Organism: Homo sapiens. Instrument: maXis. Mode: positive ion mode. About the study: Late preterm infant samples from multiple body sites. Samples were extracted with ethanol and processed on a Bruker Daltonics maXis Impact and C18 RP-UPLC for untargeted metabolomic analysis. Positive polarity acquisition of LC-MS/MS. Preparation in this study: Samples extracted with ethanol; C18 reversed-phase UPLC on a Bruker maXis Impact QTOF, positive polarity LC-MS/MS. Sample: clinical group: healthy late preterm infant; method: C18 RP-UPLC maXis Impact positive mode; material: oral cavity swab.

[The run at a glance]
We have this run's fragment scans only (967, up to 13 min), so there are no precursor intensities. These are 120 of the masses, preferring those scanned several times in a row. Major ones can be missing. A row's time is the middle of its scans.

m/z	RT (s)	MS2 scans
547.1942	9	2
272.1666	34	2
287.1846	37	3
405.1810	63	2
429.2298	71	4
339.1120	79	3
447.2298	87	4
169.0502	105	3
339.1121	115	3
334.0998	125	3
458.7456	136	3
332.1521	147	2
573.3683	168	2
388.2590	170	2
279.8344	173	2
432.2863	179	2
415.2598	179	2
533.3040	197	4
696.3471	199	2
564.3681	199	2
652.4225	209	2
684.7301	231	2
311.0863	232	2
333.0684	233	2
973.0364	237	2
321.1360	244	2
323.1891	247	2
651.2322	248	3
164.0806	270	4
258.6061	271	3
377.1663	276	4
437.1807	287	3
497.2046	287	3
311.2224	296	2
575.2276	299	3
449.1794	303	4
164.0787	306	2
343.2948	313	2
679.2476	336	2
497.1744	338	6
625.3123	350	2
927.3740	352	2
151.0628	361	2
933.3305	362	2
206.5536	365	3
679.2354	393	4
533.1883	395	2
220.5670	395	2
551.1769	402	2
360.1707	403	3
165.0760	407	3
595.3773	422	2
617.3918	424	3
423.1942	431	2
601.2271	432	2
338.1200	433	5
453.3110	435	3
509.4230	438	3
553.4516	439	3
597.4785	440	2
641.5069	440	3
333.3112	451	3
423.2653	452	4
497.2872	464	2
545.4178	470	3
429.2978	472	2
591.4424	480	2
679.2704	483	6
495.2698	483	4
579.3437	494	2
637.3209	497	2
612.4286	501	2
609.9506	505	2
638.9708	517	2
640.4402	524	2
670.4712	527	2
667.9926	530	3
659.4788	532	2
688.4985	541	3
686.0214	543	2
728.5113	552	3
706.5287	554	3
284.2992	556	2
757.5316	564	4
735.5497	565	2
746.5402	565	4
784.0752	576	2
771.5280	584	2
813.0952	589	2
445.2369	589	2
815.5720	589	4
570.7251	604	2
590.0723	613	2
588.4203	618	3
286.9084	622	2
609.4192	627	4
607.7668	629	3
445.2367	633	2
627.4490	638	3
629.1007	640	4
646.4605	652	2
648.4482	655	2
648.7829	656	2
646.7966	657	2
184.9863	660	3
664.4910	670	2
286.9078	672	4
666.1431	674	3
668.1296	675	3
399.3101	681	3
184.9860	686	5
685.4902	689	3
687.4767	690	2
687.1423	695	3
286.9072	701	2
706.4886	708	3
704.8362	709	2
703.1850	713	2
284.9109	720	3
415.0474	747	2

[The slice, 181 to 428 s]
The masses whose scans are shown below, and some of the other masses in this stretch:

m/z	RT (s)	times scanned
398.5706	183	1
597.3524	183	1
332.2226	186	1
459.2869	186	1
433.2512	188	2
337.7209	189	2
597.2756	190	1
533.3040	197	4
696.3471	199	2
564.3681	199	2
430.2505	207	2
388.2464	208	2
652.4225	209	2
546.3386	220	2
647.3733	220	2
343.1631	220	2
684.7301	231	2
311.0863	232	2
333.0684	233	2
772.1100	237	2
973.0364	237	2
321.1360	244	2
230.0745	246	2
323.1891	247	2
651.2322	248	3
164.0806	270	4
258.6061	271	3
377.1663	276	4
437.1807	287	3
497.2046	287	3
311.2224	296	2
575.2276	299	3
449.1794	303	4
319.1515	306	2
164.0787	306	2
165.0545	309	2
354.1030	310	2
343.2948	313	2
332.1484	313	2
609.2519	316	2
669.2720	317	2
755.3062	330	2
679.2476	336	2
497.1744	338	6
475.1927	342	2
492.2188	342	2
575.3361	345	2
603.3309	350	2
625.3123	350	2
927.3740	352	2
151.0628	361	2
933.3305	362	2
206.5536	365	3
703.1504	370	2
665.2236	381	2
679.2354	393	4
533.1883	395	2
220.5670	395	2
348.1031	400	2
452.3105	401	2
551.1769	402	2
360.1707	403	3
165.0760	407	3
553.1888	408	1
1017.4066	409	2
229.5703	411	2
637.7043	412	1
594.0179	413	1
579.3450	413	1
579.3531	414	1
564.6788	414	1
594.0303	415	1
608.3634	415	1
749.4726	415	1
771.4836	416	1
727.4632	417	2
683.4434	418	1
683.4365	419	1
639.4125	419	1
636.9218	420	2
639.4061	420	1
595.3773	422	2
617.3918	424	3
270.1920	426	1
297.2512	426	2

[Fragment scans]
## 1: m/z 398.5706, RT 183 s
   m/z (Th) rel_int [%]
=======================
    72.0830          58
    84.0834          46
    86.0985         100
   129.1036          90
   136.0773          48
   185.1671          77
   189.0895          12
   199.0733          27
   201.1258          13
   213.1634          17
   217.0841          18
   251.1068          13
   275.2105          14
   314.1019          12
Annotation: Low-mass fragments fit 86.0985 C5H12N+. Often a marker: 86.0985 (leucine or isoleucine immonium); isomers are possible.

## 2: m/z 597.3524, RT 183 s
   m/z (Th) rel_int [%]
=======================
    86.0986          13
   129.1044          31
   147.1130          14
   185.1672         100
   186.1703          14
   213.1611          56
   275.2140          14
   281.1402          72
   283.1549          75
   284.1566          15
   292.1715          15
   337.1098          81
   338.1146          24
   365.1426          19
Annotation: Low-mass fragments fit 129.1044 C6H13N2O+.

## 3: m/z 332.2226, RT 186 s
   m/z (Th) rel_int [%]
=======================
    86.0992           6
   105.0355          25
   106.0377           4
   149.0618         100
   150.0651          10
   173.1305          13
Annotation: C15H30N3O5+; most likely C15H29N3O5 as [M+H]+. No structure assigned. A better scan would help confirm this. (p = 0.86).
Candidates for C15H29N3O5 [M+H]+, with the chance of each: Ser-Leu-Leu, CC(C)CC(NC(=O)C(CC(C)C)NC(=O)C(N)CO)C(=O)O, p=12% | Ser-Ile-Leu, CCC(C)C(NC(=O)C(N)CO)C(=O)NC(CC(C)C)C(=O)O, p=4% | Ser-Leu-Ile, CCC(C)C(NC(=O)C(CC(C)C)NC(=O)C(N)CO)C(=O)O, p=3% | Ser-Ile-Ile, CCC(C)C(NC(=O)C(NC(=O)C(N)CO)C(C)CC)C(=O)O, p=3% | something else, p=78%
Fragment ions: 173.1305: C8H17N2O2+ (C7H13NO3 lost) | 149.0618: C9H9O2+ | 105.0355: C7H5O+

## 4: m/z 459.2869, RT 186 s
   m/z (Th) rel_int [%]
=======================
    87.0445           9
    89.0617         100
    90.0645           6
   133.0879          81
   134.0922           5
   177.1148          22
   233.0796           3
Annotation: Likely decaethylene glycol, OCCOCCOCCOCCOCCOCCOCCOCCOCCOCCO (C20H42O11, [M+H]+). (p = 0.87). Likely class: Organooxygen compounds.
Candidates for C20H42O11 [M+H]+, with the chance of each: decaethylene glycol, OCCOCCOCCOCCOCCOCCOCCOCCOCCOCCO, p=87% | something else, p=13%
Fragment ions: 133.0879: C6H13O3+ from *CCOCCOCCO | 89.0617: C4H9O2+ from *CCOCCO | 87.0445: C4H7O2+

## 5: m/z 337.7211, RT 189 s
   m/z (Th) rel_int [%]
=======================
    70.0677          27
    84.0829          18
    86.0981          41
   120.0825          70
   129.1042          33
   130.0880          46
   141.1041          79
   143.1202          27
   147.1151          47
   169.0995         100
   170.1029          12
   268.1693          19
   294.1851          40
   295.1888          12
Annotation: Low-mass fragments fit 130.0880 C6H12NO2+, 129.1042 C6H13N2O+, 86.0981 C5H12N+. Often a marker: 86.0981 (leucine or isoleucine immonium); isomers are possible.

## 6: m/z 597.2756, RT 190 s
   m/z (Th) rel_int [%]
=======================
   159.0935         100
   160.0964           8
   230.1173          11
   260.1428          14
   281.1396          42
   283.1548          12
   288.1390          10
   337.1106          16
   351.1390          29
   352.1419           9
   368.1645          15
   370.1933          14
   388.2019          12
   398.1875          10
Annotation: Ion formula probably C26H45O15+. A better scan would help confirm this. Some main peaks are unassigned, so the spectrum may be mixed.

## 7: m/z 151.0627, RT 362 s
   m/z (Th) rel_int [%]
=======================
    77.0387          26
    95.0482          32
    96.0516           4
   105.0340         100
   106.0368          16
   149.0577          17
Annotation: C6H7N4O+; most likely C6H6N4O as [M+H]+. No structure assigned. A better scan would help confirm this. (p = 0.81)

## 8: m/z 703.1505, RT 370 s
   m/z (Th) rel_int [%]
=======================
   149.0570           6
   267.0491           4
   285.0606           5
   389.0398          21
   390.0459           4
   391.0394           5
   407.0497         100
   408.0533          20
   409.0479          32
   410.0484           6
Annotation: Ranked ion formulas (unconfirmed): C30H32NaO18+ 0.19.

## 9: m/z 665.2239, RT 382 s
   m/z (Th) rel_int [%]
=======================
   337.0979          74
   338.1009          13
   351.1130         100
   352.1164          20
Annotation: Ranked ion formulas (unconfirmed): C35H37O13+ 0.14; C28H41O18+ 0.08.

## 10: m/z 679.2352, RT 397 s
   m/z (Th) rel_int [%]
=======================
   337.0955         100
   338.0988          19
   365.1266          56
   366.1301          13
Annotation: Ranked ion formulas (unconfirmed): C43H35O8+ 0.12.

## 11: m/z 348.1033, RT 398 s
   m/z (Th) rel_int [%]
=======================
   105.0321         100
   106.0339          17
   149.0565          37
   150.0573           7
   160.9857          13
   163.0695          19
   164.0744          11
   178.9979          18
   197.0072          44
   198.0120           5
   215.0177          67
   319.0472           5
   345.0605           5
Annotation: Ranked ion formulas (unconfirmed): C14H23NO5PS+ 0.32.

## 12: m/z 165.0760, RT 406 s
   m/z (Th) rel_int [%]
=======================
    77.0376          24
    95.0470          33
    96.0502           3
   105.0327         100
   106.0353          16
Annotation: Ranked ion formulas (unconfirmed): C7H9N4O+ 0.28.

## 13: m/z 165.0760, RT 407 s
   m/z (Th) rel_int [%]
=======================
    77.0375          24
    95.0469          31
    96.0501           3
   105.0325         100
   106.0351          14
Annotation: Ranked ion formulas (unconfirmed): C7H9N4O+ 0.26.

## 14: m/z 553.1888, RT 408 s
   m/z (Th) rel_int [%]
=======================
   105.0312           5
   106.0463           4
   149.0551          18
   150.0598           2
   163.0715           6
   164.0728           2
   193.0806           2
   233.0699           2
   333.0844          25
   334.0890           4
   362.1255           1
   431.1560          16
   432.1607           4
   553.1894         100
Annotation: Ranked ion formulas (unconfirmed): C25H34ClN4O6S+ 0.13.

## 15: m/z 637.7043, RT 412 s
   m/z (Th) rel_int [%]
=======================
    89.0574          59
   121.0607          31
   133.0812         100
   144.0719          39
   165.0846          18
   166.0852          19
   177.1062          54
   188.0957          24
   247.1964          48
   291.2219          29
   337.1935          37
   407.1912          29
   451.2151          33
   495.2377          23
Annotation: No annotation.

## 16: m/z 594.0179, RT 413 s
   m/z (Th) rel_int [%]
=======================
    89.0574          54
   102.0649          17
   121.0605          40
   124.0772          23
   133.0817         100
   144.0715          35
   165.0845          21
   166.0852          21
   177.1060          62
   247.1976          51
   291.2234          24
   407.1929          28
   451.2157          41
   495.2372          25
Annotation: Unassigned.

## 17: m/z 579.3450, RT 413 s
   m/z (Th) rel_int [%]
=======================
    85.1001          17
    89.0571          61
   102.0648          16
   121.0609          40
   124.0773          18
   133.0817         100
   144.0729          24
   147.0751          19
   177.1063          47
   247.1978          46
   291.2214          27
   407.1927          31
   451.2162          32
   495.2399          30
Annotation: Low-mass fragments fit 147.0751 C5H11N2O3+, 102.0648 C3H8N3O+, 85.1001 C6H13+.

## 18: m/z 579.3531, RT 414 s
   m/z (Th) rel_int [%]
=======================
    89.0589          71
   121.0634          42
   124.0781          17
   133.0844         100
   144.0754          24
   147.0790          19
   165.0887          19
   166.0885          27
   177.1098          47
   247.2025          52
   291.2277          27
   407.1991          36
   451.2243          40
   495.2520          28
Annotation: Low-mass fragments fit 144.0754 C5H10N3O2+, 89.0589 C4H9O2+. Often a marker: 89.0589 (polyethylene glycol unit); isomers are possible.

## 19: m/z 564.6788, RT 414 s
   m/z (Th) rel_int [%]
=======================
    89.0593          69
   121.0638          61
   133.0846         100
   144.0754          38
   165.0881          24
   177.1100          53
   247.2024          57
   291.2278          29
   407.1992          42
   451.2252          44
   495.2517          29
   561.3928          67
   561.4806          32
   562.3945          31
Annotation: Low-mass fragments fit 144.0754 C5H10N3O2+, 89.0593 C4H9O2+. Often a marker: 89.0593 (polyethylene glycol unit); isomers are possible.

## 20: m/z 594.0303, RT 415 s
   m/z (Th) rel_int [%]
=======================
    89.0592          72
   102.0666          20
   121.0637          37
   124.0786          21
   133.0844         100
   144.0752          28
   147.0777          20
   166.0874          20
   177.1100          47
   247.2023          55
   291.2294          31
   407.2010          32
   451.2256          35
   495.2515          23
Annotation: Low-mass fragments fit 144.0752 C5H10N3O2+, 89.0592 C4H9O2+. Often a marker: 89.0592 (polyethylene glycol unit); isomers are possible.

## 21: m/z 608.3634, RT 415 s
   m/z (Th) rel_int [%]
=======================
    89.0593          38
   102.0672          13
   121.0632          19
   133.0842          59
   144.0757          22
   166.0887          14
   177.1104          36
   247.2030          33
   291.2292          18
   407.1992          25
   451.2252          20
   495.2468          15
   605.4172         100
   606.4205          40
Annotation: Low-mass fragments fit 89.0593 C4H9O2+. Often a marker: 89.0593 (polyethylene glycol unit); isomers are possible.

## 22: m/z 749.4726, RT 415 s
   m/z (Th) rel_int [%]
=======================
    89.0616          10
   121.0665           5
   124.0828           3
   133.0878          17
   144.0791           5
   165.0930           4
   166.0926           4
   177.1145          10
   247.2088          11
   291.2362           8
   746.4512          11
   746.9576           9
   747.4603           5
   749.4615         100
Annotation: Low-mass fragments fit 89.0616 C4H9O2+. Often a marker: 89.0616 (polyethylene glycol unit); isomers are possible.

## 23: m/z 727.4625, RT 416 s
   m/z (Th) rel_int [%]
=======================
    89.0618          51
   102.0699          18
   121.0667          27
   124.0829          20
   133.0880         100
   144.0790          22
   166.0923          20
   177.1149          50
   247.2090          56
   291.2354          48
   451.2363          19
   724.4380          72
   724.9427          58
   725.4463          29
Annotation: Low-mass fragments fit 89.0618 C4H9O2+. Often a marker: 89.0618 (polyethylene glycol unit); isomers are possible.

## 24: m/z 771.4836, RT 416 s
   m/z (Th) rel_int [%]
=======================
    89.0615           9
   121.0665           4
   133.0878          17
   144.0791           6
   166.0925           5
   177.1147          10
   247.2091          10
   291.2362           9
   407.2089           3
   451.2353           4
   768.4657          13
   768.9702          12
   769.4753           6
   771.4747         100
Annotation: Low-mass fragments fit 89.0615 C4H9O2+. Often a marker: 89.0615 (polyethylene glycol unit); isomers are possible.

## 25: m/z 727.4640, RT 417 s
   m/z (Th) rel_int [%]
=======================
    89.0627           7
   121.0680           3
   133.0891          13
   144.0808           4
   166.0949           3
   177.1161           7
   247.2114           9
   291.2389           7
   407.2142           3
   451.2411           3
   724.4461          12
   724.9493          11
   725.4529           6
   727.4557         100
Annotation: Ion formula probably C37H68NaO12+. This ion alone may not settle the call.

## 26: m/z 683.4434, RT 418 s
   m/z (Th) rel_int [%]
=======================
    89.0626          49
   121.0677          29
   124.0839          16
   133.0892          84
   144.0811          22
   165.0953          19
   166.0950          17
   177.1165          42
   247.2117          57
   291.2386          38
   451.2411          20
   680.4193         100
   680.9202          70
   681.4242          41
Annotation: Ion formula probably C35H64NaO11+. A better scan would help confirm this.

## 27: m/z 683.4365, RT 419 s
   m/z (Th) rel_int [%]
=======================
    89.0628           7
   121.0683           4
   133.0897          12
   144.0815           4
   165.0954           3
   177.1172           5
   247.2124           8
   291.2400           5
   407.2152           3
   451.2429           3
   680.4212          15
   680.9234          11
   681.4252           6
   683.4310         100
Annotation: Ion formula probably C35H64NaO11+. A better scan would help confirm this.

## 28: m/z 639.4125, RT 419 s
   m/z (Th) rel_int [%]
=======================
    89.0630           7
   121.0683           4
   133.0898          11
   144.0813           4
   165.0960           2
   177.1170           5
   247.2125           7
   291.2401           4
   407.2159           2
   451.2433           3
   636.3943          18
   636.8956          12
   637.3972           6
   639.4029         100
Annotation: Ion formula probably C33H60NaO10+. A better scan would help confirm this.

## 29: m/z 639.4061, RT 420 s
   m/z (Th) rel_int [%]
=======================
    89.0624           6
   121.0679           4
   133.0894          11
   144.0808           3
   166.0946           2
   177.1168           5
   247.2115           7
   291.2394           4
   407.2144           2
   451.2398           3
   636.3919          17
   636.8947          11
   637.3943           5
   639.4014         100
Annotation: Ion formula probably C33H60NaO10+. A better scan would help confirm this.

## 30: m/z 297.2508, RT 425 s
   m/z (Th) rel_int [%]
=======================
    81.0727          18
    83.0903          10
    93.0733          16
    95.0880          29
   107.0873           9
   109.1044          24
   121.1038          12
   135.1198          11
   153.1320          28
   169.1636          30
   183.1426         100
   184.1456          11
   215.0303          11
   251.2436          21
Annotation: Mass differences fit CH2O2 to 251.2436.

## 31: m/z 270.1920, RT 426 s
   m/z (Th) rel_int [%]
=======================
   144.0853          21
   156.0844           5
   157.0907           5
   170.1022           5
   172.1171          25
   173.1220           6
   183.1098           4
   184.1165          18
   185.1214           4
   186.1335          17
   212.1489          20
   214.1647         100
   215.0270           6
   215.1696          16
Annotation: Ranked ion formulas (unconfirmed): C15H28NOS+ 0.24.

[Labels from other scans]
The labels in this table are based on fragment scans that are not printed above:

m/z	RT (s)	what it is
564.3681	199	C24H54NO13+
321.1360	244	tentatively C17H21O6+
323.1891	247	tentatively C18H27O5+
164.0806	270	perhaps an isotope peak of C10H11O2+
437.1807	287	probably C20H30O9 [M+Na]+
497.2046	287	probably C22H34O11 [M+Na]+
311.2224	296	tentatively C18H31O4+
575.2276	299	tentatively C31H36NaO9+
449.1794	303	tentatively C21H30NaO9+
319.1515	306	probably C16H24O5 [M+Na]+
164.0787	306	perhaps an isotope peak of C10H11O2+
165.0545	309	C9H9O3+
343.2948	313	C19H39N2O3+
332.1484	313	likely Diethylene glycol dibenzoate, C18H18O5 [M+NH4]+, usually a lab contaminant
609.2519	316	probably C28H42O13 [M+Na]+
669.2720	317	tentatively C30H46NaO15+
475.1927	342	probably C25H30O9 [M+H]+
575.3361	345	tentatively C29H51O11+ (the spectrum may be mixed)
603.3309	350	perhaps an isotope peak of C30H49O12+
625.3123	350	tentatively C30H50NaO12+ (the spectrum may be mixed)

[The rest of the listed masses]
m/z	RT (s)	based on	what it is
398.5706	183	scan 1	no label
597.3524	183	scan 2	no label
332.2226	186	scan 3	probably C15H29N3O5 [M+H]+
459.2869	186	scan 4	likely decaethylene glycol, C20H42O11 [M+H]+, usually a lab contaminant
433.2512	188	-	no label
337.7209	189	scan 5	no label
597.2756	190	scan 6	tentatively C26H45O15+ (the spectrum may be mixed)
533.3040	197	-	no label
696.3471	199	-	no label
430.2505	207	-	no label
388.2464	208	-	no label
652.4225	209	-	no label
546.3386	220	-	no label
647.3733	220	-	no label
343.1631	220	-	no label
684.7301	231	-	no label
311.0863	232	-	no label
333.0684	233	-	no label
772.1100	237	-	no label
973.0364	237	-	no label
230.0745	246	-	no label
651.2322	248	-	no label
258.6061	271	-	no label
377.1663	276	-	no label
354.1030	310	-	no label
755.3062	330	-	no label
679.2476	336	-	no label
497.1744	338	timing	probably [M+Na]+ of the molecule that gives 475.1927 (C25H30O9)
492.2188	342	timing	probably [M+NH4]+ of the molecule that gives 475.1927 (C25H30O9)
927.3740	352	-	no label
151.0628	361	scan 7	probably C6H6N4O [M+H]+
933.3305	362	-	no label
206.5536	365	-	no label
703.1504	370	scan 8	no label
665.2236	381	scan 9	no label
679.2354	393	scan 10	no label
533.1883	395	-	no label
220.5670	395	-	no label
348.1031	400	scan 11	no label
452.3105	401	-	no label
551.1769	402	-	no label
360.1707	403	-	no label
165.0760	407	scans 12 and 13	no label
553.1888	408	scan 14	no label
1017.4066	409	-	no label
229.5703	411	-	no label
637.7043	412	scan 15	no label
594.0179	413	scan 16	no label
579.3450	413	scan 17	no label
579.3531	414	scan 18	no label
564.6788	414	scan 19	no label
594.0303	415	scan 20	no label
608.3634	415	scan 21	no label
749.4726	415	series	likely an ethoxylated polymer, in a series 44.026 Da apart in neutral mass
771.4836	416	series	likely an ethoxylated polymer, in a series 44.026 Da apart in neutral mass
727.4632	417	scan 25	tentatively C37H68NaO12+, in a PEG-type series, so probably a contaminant
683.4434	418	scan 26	tentatively C35H64NaO11+, in a PEG-type series, so probably a contaminant
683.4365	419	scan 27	tentatively C35H64NaO11+, in a PEG-type series, so probably a contaminant
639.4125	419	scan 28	tentatively C33H60NaO10+, in a PEG-type series, so probably a contaminant
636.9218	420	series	likely an ethoxylated polymer, in a series 44.026 Da apart in neutral mass
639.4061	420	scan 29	tentatively C33H60NaO10+, in a PEG-type series, so probably a contaminant
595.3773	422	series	likely an ethoxylated polymer, in a series 44.026 Da apart in neutral mass
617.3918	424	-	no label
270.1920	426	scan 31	no label
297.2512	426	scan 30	no label

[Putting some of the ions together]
- At 342 s, 3 masses probably come from one molecule, C25H30O9: 475.1927 [M+H]+, 497.1744 [M+Na]+ and 492.2188 [M+NH4]+.